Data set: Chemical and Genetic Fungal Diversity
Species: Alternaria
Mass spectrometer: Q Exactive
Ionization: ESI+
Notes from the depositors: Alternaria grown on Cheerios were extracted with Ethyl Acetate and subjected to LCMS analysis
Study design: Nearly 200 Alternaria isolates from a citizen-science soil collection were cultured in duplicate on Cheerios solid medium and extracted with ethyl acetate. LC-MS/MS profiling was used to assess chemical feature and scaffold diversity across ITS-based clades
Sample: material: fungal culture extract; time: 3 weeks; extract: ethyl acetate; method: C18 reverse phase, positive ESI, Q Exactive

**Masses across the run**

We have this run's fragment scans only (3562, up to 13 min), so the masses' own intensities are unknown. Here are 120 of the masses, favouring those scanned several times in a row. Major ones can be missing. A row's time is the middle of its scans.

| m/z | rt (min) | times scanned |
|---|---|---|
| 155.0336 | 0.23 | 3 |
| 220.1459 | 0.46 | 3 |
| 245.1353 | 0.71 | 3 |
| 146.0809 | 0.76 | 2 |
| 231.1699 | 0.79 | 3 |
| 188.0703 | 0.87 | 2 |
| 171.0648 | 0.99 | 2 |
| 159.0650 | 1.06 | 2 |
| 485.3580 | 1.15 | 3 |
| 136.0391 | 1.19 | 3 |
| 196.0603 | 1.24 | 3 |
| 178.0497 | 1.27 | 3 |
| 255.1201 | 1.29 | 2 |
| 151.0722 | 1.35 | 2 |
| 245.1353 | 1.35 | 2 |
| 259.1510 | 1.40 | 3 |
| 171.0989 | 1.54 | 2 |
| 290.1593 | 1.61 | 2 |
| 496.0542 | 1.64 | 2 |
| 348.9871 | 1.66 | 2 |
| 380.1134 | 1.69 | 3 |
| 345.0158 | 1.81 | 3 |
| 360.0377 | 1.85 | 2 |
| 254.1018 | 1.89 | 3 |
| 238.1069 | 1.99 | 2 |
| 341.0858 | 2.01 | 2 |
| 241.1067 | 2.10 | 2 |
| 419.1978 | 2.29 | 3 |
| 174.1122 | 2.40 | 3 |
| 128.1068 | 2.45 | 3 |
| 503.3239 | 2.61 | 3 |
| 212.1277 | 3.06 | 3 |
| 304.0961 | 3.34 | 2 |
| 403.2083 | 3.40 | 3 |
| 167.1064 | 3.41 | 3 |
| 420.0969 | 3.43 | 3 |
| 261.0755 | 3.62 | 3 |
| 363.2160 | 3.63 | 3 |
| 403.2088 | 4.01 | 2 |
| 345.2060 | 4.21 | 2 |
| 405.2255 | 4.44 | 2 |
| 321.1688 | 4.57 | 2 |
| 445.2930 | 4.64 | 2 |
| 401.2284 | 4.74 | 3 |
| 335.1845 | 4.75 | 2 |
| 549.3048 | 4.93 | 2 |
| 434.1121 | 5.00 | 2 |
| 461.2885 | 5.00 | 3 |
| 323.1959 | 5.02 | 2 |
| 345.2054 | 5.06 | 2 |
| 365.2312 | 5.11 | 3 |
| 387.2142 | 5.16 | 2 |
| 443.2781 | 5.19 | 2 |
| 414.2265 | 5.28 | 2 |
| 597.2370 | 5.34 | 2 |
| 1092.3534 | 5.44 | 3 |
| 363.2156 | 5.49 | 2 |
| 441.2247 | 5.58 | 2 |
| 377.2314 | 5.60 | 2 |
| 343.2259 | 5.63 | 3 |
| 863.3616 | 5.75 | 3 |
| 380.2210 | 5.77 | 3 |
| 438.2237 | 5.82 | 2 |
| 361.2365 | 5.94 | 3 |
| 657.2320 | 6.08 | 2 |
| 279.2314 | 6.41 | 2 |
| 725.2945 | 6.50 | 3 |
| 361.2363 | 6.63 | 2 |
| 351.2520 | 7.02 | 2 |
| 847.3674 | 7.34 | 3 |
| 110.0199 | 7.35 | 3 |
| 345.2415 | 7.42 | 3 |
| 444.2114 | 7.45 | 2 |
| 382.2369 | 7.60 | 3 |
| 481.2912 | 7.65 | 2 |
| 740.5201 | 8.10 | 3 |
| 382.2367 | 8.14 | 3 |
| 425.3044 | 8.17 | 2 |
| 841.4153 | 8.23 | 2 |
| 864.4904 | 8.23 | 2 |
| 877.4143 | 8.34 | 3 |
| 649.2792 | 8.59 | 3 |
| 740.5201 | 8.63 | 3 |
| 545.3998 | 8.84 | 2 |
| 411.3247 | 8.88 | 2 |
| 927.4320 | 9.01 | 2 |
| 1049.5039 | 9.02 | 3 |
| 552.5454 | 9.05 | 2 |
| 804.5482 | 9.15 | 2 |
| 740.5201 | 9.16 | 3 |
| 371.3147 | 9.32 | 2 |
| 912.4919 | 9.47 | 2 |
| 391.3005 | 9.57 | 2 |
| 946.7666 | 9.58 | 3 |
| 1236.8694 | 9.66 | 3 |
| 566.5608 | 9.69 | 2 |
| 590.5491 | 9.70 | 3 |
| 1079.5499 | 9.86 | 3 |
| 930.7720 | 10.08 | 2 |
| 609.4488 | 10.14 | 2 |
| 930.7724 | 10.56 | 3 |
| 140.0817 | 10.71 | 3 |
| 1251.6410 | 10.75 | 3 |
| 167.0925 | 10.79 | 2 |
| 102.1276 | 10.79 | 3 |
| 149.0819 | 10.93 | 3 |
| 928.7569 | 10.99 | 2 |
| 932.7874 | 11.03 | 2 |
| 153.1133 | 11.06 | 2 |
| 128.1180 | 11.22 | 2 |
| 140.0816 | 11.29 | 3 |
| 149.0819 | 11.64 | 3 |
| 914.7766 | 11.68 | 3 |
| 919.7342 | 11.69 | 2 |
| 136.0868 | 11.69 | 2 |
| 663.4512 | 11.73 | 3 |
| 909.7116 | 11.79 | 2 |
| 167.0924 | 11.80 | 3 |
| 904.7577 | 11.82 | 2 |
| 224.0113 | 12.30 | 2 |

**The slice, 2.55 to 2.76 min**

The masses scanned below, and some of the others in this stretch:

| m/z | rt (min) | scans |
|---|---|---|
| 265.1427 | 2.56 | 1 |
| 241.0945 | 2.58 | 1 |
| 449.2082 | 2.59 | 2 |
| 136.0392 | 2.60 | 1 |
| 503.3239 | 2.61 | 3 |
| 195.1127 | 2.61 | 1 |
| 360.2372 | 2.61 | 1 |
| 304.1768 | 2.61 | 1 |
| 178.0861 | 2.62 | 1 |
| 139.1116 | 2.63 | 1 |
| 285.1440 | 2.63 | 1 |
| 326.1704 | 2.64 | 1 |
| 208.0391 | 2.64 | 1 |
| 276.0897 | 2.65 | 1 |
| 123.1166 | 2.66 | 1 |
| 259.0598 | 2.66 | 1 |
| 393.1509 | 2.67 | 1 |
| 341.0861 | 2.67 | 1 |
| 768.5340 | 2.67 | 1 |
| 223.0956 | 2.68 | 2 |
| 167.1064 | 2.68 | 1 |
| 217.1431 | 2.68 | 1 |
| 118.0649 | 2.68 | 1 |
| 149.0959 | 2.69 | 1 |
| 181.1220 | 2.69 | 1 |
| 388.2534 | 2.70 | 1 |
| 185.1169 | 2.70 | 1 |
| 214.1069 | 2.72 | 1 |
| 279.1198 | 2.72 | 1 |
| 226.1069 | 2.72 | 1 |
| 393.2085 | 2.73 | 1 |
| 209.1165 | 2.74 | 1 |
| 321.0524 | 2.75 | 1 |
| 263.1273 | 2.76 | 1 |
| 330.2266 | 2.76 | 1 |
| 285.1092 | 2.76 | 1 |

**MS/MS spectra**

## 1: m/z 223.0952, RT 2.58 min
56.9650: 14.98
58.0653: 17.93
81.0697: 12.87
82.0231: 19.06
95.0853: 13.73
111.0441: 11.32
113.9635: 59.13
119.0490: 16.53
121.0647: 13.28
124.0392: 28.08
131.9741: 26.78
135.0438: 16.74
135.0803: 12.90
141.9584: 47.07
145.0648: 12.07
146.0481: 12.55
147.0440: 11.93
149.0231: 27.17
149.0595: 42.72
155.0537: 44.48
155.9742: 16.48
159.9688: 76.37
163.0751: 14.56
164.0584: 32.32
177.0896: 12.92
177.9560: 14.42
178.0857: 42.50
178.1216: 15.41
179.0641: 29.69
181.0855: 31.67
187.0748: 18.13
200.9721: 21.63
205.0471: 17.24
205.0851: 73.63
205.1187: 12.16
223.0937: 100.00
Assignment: Precursor loses H2O to 205.0851, 2 H2O to 187.0748, C2H2O to 181.0855, C2H4O2 to 163.0751. Fragments with one fitting formula: 135.0803 C9H11O+, 121.0647 C8H9O+, 111.0441 C6H7O2+, 95.0853 C7H11+, 81.0697 C6H9+, 58.0653 C3H8N+. No formula scored well. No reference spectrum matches.

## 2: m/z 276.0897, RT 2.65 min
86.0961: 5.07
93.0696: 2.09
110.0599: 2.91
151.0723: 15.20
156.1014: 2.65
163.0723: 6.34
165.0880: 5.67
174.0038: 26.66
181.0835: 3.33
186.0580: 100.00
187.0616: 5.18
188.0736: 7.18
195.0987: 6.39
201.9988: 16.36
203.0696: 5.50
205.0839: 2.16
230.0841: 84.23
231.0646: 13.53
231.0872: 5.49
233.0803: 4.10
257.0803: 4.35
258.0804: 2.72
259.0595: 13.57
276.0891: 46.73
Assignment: Reads as calcium adduct ion (CaC13H18NO3+).

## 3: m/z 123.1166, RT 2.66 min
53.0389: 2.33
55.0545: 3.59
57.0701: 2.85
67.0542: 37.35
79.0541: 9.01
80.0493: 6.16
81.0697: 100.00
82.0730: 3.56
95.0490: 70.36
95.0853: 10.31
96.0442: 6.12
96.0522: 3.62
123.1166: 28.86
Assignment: Ion formula C9H15+; adduct and structure open.
Fragment ions: 67.0542 C5H7+ loss of C4H8; 79.0541 C6H7+ loss of C3H8; 81.0697 C6H9+ loss of C3H6; 95.0853 C7H11+ loss of C2H4; 123.1166 C9H15+ precursor

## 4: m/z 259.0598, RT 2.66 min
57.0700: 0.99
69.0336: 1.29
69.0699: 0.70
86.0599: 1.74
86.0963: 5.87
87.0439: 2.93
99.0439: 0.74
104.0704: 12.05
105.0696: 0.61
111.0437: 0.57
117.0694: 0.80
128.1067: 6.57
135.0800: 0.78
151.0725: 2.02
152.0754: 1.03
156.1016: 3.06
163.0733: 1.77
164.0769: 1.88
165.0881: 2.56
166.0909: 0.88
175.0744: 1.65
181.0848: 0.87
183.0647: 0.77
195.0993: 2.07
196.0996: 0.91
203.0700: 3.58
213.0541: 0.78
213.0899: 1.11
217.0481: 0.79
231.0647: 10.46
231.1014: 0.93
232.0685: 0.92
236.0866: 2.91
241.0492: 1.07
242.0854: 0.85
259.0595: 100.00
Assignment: Precursor loses CO to 231.0647. Fragments with one fitting formula: 117.0694 C9H9+, 105.0696 C8H9+, 104.0704 C4H10NO2+, 87.0439 C4H7O2+, 86.0599 C4H8NO+, 69.0336 C4H5O+, 57.0700 C4H9+. No formula scored well. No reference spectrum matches.

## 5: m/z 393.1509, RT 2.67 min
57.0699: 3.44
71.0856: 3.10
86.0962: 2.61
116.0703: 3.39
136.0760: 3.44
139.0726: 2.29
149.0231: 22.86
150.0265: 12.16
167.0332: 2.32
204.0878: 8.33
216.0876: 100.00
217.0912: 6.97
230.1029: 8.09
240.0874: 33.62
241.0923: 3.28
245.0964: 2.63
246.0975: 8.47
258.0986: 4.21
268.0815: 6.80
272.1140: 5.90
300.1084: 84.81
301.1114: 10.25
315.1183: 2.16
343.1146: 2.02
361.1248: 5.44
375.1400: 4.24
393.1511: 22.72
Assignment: [M+H]+ of C16H20N6O6; best candidate, uncertain: COC(=O)NC(C(=O)OC)C(O)Cc1c(C)nc2n(C)c3nc[nH]c3c(=O)n12. Class: Carboxylic acids and derivatives.
Structure candidates for C16H20N6O6 [M+H]+, most likely first: COC(=O)NC(C(=O)OC)C(O)Cc1c(C)nc2n(C)c3nc[nH]c3c(=O)n12 (66%); COC(=O)NC(CC(O)c1c(C)nc2n(C)c3nc[nH]c3c(=O)n12)C(=O)OC (in silico) (3%); none of these (31%)
Fragment ions: 149.0231 C8H5O3+; 204.0878 C9H10N5O+ loss of C7H11NO5; 216.0876 C10H10N5O+ loss of C6H11NO5; 230.1029 C11H12N5O+ loss of C5H9NO5; 240.0874 C12H10N5O+ loss of C4H11NO5; 258.0986 C12H12N5O2+ loss of C4H9NO4; 272.1140 C13H14N5O2+ loss of C3H7NO4; 300.1084 C14H14N5O3+ loss of C2H7NO3; 361.1248 C15H17N6O5+ loss of CH4O; 375.1400 C16H19N6O5+ loss of H2O; 393.1511 C16H21N6O6+ precursor

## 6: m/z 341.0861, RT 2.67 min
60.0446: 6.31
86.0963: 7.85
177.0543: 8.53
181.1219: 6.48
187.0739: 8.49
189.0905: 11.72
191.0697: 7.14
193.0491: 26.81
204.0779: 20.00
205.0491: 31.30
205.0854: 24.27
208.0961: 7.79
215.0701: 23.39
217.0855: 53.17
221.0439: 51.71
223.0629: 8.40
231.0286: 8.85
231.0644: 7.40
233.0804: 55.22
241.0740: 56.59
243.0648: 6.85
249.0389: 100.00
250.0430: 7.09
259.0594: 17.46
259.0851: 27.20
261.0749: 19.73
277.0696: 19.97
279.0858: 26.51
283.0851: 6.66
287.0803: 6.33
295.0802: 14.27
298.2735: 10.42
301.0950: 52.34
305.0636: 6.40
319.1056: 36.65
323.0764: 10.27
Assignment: Likely formula C15H16O9 ([M+H]+, ion C15H17O9+).
Fragment ions: 177.0543 C10H9O3+ loss of C5H8O6; 189.0905 C12H13O2+ loss of C3H4O7; 191.0697 C11H11O3+ loss of C4H6O6; 193.0491 C10H9O4+ loss of C5H8O5; 204.0779 C12H12O3+•; 205.0491 C11H9O4+ loss of C4H8O5; 205.0854 C12H13O3+ loss of C3H4O6; 215.0701 C13H11O3+ loss of C2H6O6; 217.0855 C13H13O3+ loss of C2H4O6; 221.0439 C11H9O5+ loss of C4H8O4; 231.0286 C12H7O5+; 231.0644 C13H11O4+ loss of C2H6O5; 233.0804 C13H13O4+ loss of C2H4O5; 243.0648 C14H11O4+; 249.0389 C12H9O6+ loss of C3H8O3; 259.0594 C14H11O5+; 261.0749 C14H13O5+ loss of CH4O4; 277.0696 C14H13O6+ loss of CH2O2 + H2O; 279.0858 C14H15O6+ loss of CH2O3; 295.0802 C14H15O7+ loss of CH2O2; 323.0764 C15H15O8+ loss of H2O

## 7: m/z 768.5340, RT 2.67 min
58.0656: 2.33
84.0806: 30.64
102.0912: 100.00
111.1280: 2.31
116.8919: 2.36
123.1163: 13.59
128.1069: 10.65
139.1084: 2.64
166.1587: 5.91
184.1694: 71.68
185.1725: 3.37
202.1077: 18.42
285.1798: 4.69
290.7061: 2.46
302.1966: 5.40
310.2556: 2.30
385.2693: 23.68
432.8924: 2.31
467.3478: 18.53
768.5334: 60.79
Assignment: Fragments with one fitting formula: 166.1587 C11H20N+, 128.1069 C7H14NO+, 123.1163 C9H15+, 102.0912 C5H12NO+, 84.0806 C5H10N+. Often a marker: 84.0806 (lysine or pipecolate immonium); isomers are possible. No formula scored well. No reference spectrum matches.

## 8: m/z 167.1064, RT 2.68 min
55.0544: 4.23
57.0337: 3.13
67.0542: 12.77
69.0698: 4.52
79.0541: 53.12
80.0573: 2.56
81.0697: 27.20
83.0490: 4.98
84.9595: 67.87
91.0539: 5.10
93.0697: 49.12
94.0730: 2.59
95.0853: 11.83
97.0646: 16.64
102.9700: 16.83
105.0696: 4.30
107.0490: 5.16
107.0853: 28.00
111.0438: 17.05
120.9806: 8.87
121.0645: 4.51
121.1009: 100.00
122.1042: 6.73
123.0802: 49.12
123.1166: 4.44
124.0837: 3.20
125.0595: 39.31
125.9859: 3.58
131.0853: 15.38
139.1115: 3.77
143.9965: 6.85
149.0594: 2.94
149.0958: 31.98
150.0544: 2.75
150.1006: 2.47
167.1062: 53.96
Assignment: Likely formula C10H14O2 ([M+H]+, ion C10H15O2+).
Structure candidates for C10H14O2 [M+H]+, most likely first: Perillic acid, C=C(C)C1CC=C(C(=O)O)CC1 (10%); myrtenic acid, CC1(C)C2CC=C(C(=O)O)C1C2 (6%); none of these (84%)
Fragment ions: 55.0544 C4H7+ loss of C6H8O2; 67.0542 C5H7+ loss of C5H8O2; 69.0698 C5H9+ loss of C5H6O2; 79.0541 C6H7+ loss of C4H8O2; 81.0697 C6H9+ loss of C4H6O2; 83.0490 C5H7O+ loss of C5H8O; 91.0539 C7H7+ loss of C3H8O2; 93.0697 C7H9+ loss of C3H6O2; 95.0853 C7H11+ loss of C3H4O2; 97.0646 C6H9O+ loss of C4H6O; 105.0696 C8H9+ loss of C2H6O2; 107.0490 C7H7O+ loss of C3H8O; 107.0853 C8H11+ loss of C2H4O2; 111.0438 C6H7O2+ loss of C4H8; 121.0645 C8H9O+ loss of C2H6O; 121.1009 C9H13+ loss of CH2O2; 123.0802 C8H11O+ loss of C2H4O; 123.1166 C9H15+ loss of CO2; 125.0595 C7H9O2+ loss of C3H6; 131.0853 C10H11+ loss of 2 H2O; 149.0958 C10H13O+ loss of H2O; 167.1062 C10H15O2+ precursor

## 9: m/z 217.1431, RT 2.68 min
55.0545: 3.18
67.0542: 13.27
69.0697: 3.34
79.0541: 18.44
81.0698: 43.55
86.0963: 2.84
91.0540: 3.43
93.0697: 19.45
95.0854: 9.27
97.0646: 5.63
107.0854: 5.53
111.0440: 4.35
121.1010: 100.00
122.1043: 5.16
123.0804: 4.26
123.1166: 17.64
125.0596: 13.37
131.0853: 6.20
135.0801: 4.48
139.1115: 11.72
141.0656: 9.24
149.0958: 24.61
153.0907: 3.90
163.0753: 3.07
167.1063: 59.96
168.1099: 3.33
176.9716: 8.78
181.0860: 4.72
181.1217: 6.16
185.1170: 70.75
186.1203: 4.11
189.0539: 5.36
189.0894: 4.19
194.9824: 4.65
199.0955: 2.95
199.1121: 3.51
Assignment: Likely formula C11H20O4 ([M+H]+, ion C11H21O4+).
Fragment ions: 67.0542 C5H7+ loss of C6H14O4; 79.0541 C6H7+; 81.0698 C6H9+ loss of C5H12O4; 93.0697 C7H9+; 95.0854 C7H11+ loss of C4H10O4; 97.0646 C6H9O+ loss of C5H12O3; 107.0854 C8H11+; 111.0440 C6H7O2+; 121.1010 C9H13+; 123.0804 C8H11O+; 123.1166 C9H15+ loss of C2H6O4; 131.0853 C10H11+; 135.0801 C9H11O+; 139.1115 C9H15O+ loss of C2H6O3; 149.0958 C10H13O+; 167.1063 C10H15O2+; 181.1217 C11H17O2+ loss of 2 H2O; 185.1170 C10H17O3+ loss of CH4O

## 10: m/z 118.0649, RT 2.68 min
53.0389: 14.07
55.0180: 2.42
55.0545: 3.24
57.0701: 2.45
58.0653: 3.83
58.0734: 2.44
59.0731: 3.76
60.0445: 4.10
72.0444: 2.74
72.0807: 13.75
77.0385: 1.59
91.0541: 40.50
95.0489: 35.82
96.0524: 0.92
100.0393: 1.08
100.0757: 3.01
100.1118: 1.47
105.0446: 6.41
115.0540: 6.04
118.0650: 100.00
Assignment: Ion formula probably C8H8N+. A better scan would help confirm this.

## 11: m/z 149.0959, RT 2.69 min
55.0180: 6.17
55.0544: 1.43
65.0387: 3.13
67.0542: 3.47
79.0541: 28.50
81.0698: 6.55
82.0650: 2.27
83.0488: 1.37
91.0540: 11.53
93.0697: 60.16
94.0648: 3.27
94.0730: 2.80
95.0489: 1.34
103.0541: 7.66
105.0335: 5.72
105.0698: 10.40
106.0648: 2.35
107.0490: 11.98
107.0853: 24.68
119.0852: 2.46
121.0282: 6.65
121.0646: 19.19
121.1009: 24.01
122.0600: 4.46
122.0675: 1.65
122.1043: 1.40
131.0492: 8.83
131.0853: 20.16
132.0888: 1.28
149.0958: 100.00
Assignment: Comes out with scan 8, and the two masses fit one molecule, C10H14O2, as [M+H]+ there and [M+H-H2O]+ here. The ion is then C10H13O+.
Fragment ions: 55.0180 C3H3O+ loss of C7H10; 65.0387 C5H5+ loss of C5H8O; 67.0542 C5H7+ loss of C5H6O; 79.0541 C6H7+ loss of C4H6O; 81.0698 C6H9+ loss of C4H4O; 91.0540 C7H7+ loss of C3H6O; 93.0697 C7H9+ loss of C3H4O; 103.0541 C8H7+ loss of C2H6O; 105.0335 C7H5O+ loss of C3H8; 105.0698 C8H9+ loss of C2H4O; 107.0490 C7H7O+ loss of C3H6; 107.0853 C8H11+ loss of C2H2O; 119.0852 C9H11+ loss of CH2O; 121.0646 C8H9O+ loss of C2H4; 121.1009 C9H13+ loss of CO; 131.0853 C10H11+ loss of H2O; 149.0958 C10H13O+ precursor

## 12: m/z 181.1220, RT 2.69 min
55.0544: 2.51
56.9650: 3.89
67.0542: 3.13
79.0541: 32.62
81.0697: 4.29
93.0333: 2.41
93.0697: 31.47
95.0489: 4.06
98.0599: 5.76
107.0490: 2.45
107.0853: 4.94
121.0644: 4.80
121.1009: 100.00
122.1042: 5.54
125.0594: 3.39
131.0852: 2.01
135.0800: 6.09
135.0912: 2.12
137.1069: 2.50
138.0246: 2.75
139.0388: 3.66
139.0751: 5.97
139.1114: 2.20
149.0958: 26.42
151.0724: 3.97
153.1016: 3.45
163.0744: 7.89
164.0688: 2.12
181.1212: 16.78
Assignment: Elutes with scan 9, and together they fit one molecule, C11H20O4, as [M+H]+ there and [M+H-2H2O]+ here. So this ion is probably C11H17O2+.
Fragment ions: 79.0541 C6H7+ loss of C5H10O2; 81.0697 C6H9+ loss of C5H8O2; 93.0697 C7H9+ loss of C4H8O2; 95.0489 C6H7O+ loss of C5H10O; 107.0853 C8H11+ loss of C3H6O2; 121.0644 C8H9O+ loss of C3H8O; 121.1009 C9H13+ loss of C2H4O2; 135.0800 C9H11O+ loss of C2H6O; 139.0751 C8H11O2+ loss of C3H6; 149.0958 C10H13O+ loss of CH4O; 181.1212 C11H17O2+ precursor

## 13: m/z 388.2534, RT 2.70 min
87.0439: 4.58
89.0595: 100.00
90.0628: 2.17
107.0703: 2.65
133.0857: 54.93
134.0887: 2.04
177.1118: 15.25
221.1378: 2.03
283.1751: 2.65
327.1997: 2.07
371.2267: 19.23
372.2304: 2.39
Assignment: Octaethylene glycol, OCCOCCOCCOCCOCCOCCOCCOCCO; C16H34O9, [M+NH4]+. No standard was run. Class: Organooxygen compounds.
Structure candidates for C16H34O9 [M+NH4]+, most likely first: Octaethylene glycol, OCCOCCOCCOCCOCCOCCOCCOCCO (90%); none of these (10%)
Fragment ions: 87.0439 C4H7O2+; 89.0595 C4H9O2+; 133.0857 C6H13O3+; 177.1118 C8H17O4+; 371.2267 C16H35O9+ loss of NH3

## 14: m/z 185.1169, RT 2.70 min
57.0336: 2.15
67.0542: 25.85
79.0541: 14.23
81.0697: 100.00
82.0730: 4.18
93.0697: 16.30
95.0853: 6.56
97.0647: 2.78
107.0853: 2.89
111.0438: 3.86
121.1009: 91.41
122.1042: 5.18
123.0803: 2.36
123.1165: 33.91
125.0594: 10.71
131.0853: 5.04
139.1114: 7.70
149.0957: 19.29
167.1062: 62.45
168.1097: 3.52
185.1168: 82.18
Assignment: Ion formula C10H17O3+; adduct and structure open.
Fragment ions: 67.0542 C5H7+ loss of C5H10O3; 79.0541 C6H7+ loss of C4H10O3; 81.0697 C6H9+ loss of C4H8O3; 93.0697 C7H9+ loss of C3H8O3; 95.0853 C7H11+ loss of C3H6O3; 121.1009 C9H13+ loss of CH2O2 + H2O; 123.1165 C9H15+ loss of CH2O3; 125.0594 C7H9O2+ loss of C3H8O; 131.0853 C10H11+ loss of 3 H2O; 139.1114 C9H15O+ loss of CH2O2; 149.0957 C10H13O+ loss of 2 H2O; 167.1062 C10H15O2+ loss of H2O; 185.1168 C10H17O3+ precursor

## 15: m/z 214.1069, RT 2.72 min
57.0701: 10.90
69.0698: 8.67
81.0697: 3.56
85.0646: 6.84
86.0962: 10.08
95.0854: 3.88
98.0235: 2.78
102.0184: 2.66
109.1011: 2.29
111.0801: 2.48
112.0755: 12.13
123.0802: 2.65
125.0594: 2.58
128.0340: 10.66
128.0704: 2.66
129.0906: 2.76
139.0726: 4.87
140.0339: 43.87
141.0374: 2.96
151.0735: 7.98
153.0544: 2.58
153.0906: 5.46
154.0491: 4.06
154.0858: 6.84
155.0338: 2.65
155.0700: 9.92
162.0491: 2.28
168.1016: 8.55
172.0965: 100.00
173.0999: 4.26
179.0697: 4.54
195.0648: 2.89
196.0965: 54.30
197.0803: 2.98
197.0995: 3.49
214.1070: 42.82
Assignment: Likely formula C10H15NO4 ([M+H]+, ion C10H16NO4+).
Fragment ions: 57.0701 C4H9+ loss of C6H7NO4; 69.0698 C5H9+ loss of C5H7NO4; 85.0646 C5H9O+ loss of C5H7NO3; 86.0962 C5H12N+ loss of C5H4O4; 112.0755 C6H10NO+ loss of C4H6O3; 128.0340 C5H6NO3+ loss of C5H10O; 140.0339 C6H6NO3+ loss of C4H10O; 153.0906 C9H13O2+ loss of CH3NO2; 154.0491 C7H8NO3+ loss of C3H8O; 154.0858 C8H12NO2+ loss of C2H4O2; 155.0700 C8H11O3+ loss of C2H5NO; 168.1016 C9H14NO2+ loss of CH2O2; 172.0965 C8H14NO3+ loss of C2H2O; 179.0697 C10H11O3+ loss of H2O + NH3; 196.0965 C10H14NO3+ loss of H2O; 214.1070 C10H16NO4+ precursor

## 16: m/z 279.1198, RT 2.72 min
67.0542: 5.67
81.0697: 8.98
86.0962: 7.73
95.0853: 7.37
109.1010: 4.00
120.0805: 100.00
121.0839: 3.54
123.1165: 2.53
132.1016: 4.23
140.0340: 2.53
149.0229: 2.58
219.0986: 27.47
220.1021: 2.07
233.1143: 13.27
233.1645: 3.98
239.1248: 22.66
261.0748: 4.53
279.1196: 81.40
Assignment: Precursor loses CH2O2 to 233.1143, C2H4O2 to 219.0986. Fragments with one fitting formula: 120.0805 C8H10N+, 95.0853 C7H11+, 86.0962 C5H12N+, 81.0697 C6H9+, 67.0542 C5H7+. Often a marker: 120.0805 (phenylalanine immonium); isomers are possible. No formula scored well. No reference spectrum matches.

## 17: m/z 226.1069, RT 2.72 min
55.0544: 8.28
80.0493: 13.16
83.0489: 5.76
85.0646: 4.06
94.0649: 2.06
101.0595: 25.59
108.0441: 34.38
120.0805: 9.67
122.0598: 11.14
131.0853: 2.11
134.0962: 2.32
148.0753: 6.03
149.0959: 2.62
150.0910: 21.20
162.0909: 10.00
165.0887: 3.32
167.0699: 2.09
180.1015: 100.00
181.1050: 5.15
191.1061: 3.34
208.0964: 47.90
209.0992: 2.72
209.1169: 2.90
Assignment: Likely formula C11H15NO4 ([M+H]+, ion C11H16NO4+).
Structure candidates for C11H15NO4 [M+H]+, most likely first: 5-[2-formyl-5-(hydroxymethyl)pyrrol-1-yl]pentanoic acid, O=Cc1ccc(CO)n1CCCCC(=O)O (in silico) (11%); none of these (89%)
Fragment ions: 55.0544 C4H7+ loss of C7H9NO4; 80.0493 C5H6N+ loss of C6H10O4; 83.0489 C5H7O+ loss of C6H9NO3; 85.0646 C5H9O+ loss of C6H7NO3; 101.0595 C5H9O2+ loss of C6H7NO2; 108.0441 C6H6NO+ loss of C5H10O3; 120.0805 C8H10N+ loss of C3H6O4; 122.0598 C7H8NO+ loss of C4H8O3; 148.0753 C9H10NO+ loss of C2H6O3; 150.0910 C9H12NO+ loss of C2H4O3; 162.0909 C10H12NO+ loss of CH2O2 + H2O; 180.1015 C10H14NO2+ loss of CH2O2; 208.0964 C11H14NO3+ loss of H2O

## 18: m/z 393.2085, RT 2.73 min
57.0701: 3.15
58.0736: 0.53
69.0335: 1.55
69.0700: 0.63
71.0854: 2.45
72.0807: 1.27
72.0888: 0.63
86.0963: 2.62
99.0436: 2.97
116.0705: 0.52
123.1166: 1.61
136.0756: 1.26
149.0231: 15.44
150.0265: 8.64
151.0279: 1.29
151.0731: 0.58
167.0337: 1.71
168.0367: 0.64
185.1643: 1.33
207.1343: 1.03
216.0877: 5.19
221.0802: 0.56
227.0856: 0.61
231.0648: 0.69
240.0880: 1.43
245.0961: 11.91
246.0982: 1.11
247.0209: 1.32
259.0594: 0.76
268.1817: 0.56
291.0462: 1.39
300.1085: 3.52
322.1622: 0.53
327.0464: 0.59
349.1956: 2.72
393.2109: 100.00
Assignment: Appears at about the same time as scan 13, and together they fit one molecule, C16H34O9, as [M+NH4]+ there and [M+Na]+ here. Going by this scan only: Fragments with one fitting formula: 136.0756 C8H10NO+, 123.1166 C9H15+, 99.0436 C5H7O2+, 86.0963 C5H12N+, 72.0807 C4H10N+, 71.0854 C5H11+, 69.0335 C4H5O+, 57.0701 C4H9+. Often a marker: 86.0963 (leucine or isoleucine immonium); isomers are possible. No formula scored well. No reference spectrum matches.

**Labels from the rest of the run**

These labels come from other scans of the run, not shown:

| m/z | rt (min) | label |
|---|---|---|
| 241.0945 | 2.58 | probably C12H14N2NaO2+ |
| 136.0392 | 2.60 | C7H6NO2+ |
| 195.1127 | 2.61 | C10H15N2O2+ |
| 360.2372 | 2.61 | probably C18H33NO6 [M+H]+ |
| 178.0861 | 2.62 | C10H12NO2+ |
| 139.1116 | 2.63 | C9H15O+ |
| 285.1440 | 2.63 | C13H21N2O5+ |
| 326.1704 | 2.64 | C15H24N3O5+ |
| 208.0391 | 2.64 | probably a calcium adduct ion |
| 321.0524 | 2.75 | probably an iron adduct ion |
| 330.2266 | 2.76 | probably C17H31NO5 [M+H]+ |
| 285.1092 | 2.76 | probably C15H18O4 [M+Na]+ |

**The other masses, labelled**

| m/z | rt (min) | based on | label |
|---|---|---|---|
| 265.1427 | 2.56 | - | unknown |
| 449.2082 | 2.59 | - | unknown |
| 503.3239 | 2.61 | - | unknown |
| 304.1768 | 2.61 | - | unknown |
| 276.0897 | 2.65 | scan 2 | probably a calcium adduct ion |
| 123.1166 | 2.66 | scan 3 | C9H15+ |
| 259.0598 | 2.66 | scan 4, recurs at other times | unknown (perhaps background, or a peak's tail) |
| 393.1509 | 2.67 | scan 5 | tentatively COC(=O)NC(C(=O)OC)C(O)Cc1c(C)nc2n(C)c3nc[nH]c3c(=O)n12, C16H20N6O6 [M+H]+ |
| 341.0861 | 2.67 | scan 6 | probably C15H16O9 [M+H]+ |
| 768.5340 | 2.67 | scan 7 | unknown |
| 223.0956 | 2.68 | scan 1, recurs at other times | unknown (perhaps background, or a peak's tail) |
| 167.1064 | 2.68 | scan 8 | probably C10H14O2 [M+H]+ |
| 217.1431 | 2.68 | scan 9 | probably C11H20O4 [M+H]+ |
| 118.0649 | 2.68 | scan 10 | tentatively C8H8N+ |
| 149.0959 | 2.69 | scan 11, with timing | probably [M+H-H2O]+ of the molecule that gives 167.1064 (C10H14O2) |
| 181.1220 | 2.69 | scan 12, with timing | probably [M+H-2H2O]+ of the molecule that gives 217.1431 (C11H20O4) |
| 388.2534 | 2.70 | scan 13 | Octaethylene glycol, C16H34O9 [M+NH4]+, usually a lab contaminant |
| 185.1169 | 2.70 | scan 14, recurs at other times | C10H17O3+ (perhaps background, or a peak's tail) |
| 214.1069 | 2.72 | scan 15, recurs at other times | probably C10H15NO4 [M+H]+ (perhaps background, or a peak's tail) |
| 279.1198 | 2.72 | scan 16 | unknown |
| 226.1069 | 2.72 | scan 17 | probably C11H15NO4 [M+H]+ |
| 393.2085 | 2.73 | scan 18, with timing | probably [M+Na]+ of the molecule that gives 388.2534 (Octaethylene glycol), usually a lab contaminant |
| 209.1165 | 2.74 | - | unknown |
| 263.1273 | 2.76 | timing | probably [M+H]+ of the molecule that gives 285.1092 (C15H18O4) |

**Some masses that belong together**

- At 2.68 min, 2 masses probably come from one molecule, C10H14O2: 167.1064 [M+H]+ and 149.0959 [M+H-H2O]+.
- At 2.68 min, 2 masses probably come from one molecule, C11H20O4: 217.1431 [M+H]+ and 181.1220 [M+H-2H2O]+.
- At 2.70 min, 2 masses probably come from one molecule, Octaethylene glycol (C16H34O9), usually a lab contaminant: 388.2534 [M+NH4]+ and 393.2085 [M+Na]+.
- At 2.76 min, 2 masses probably come from one molecule, C15H18O4: 285.1092 [M+Na]+ and 263.1273 [M+H]+.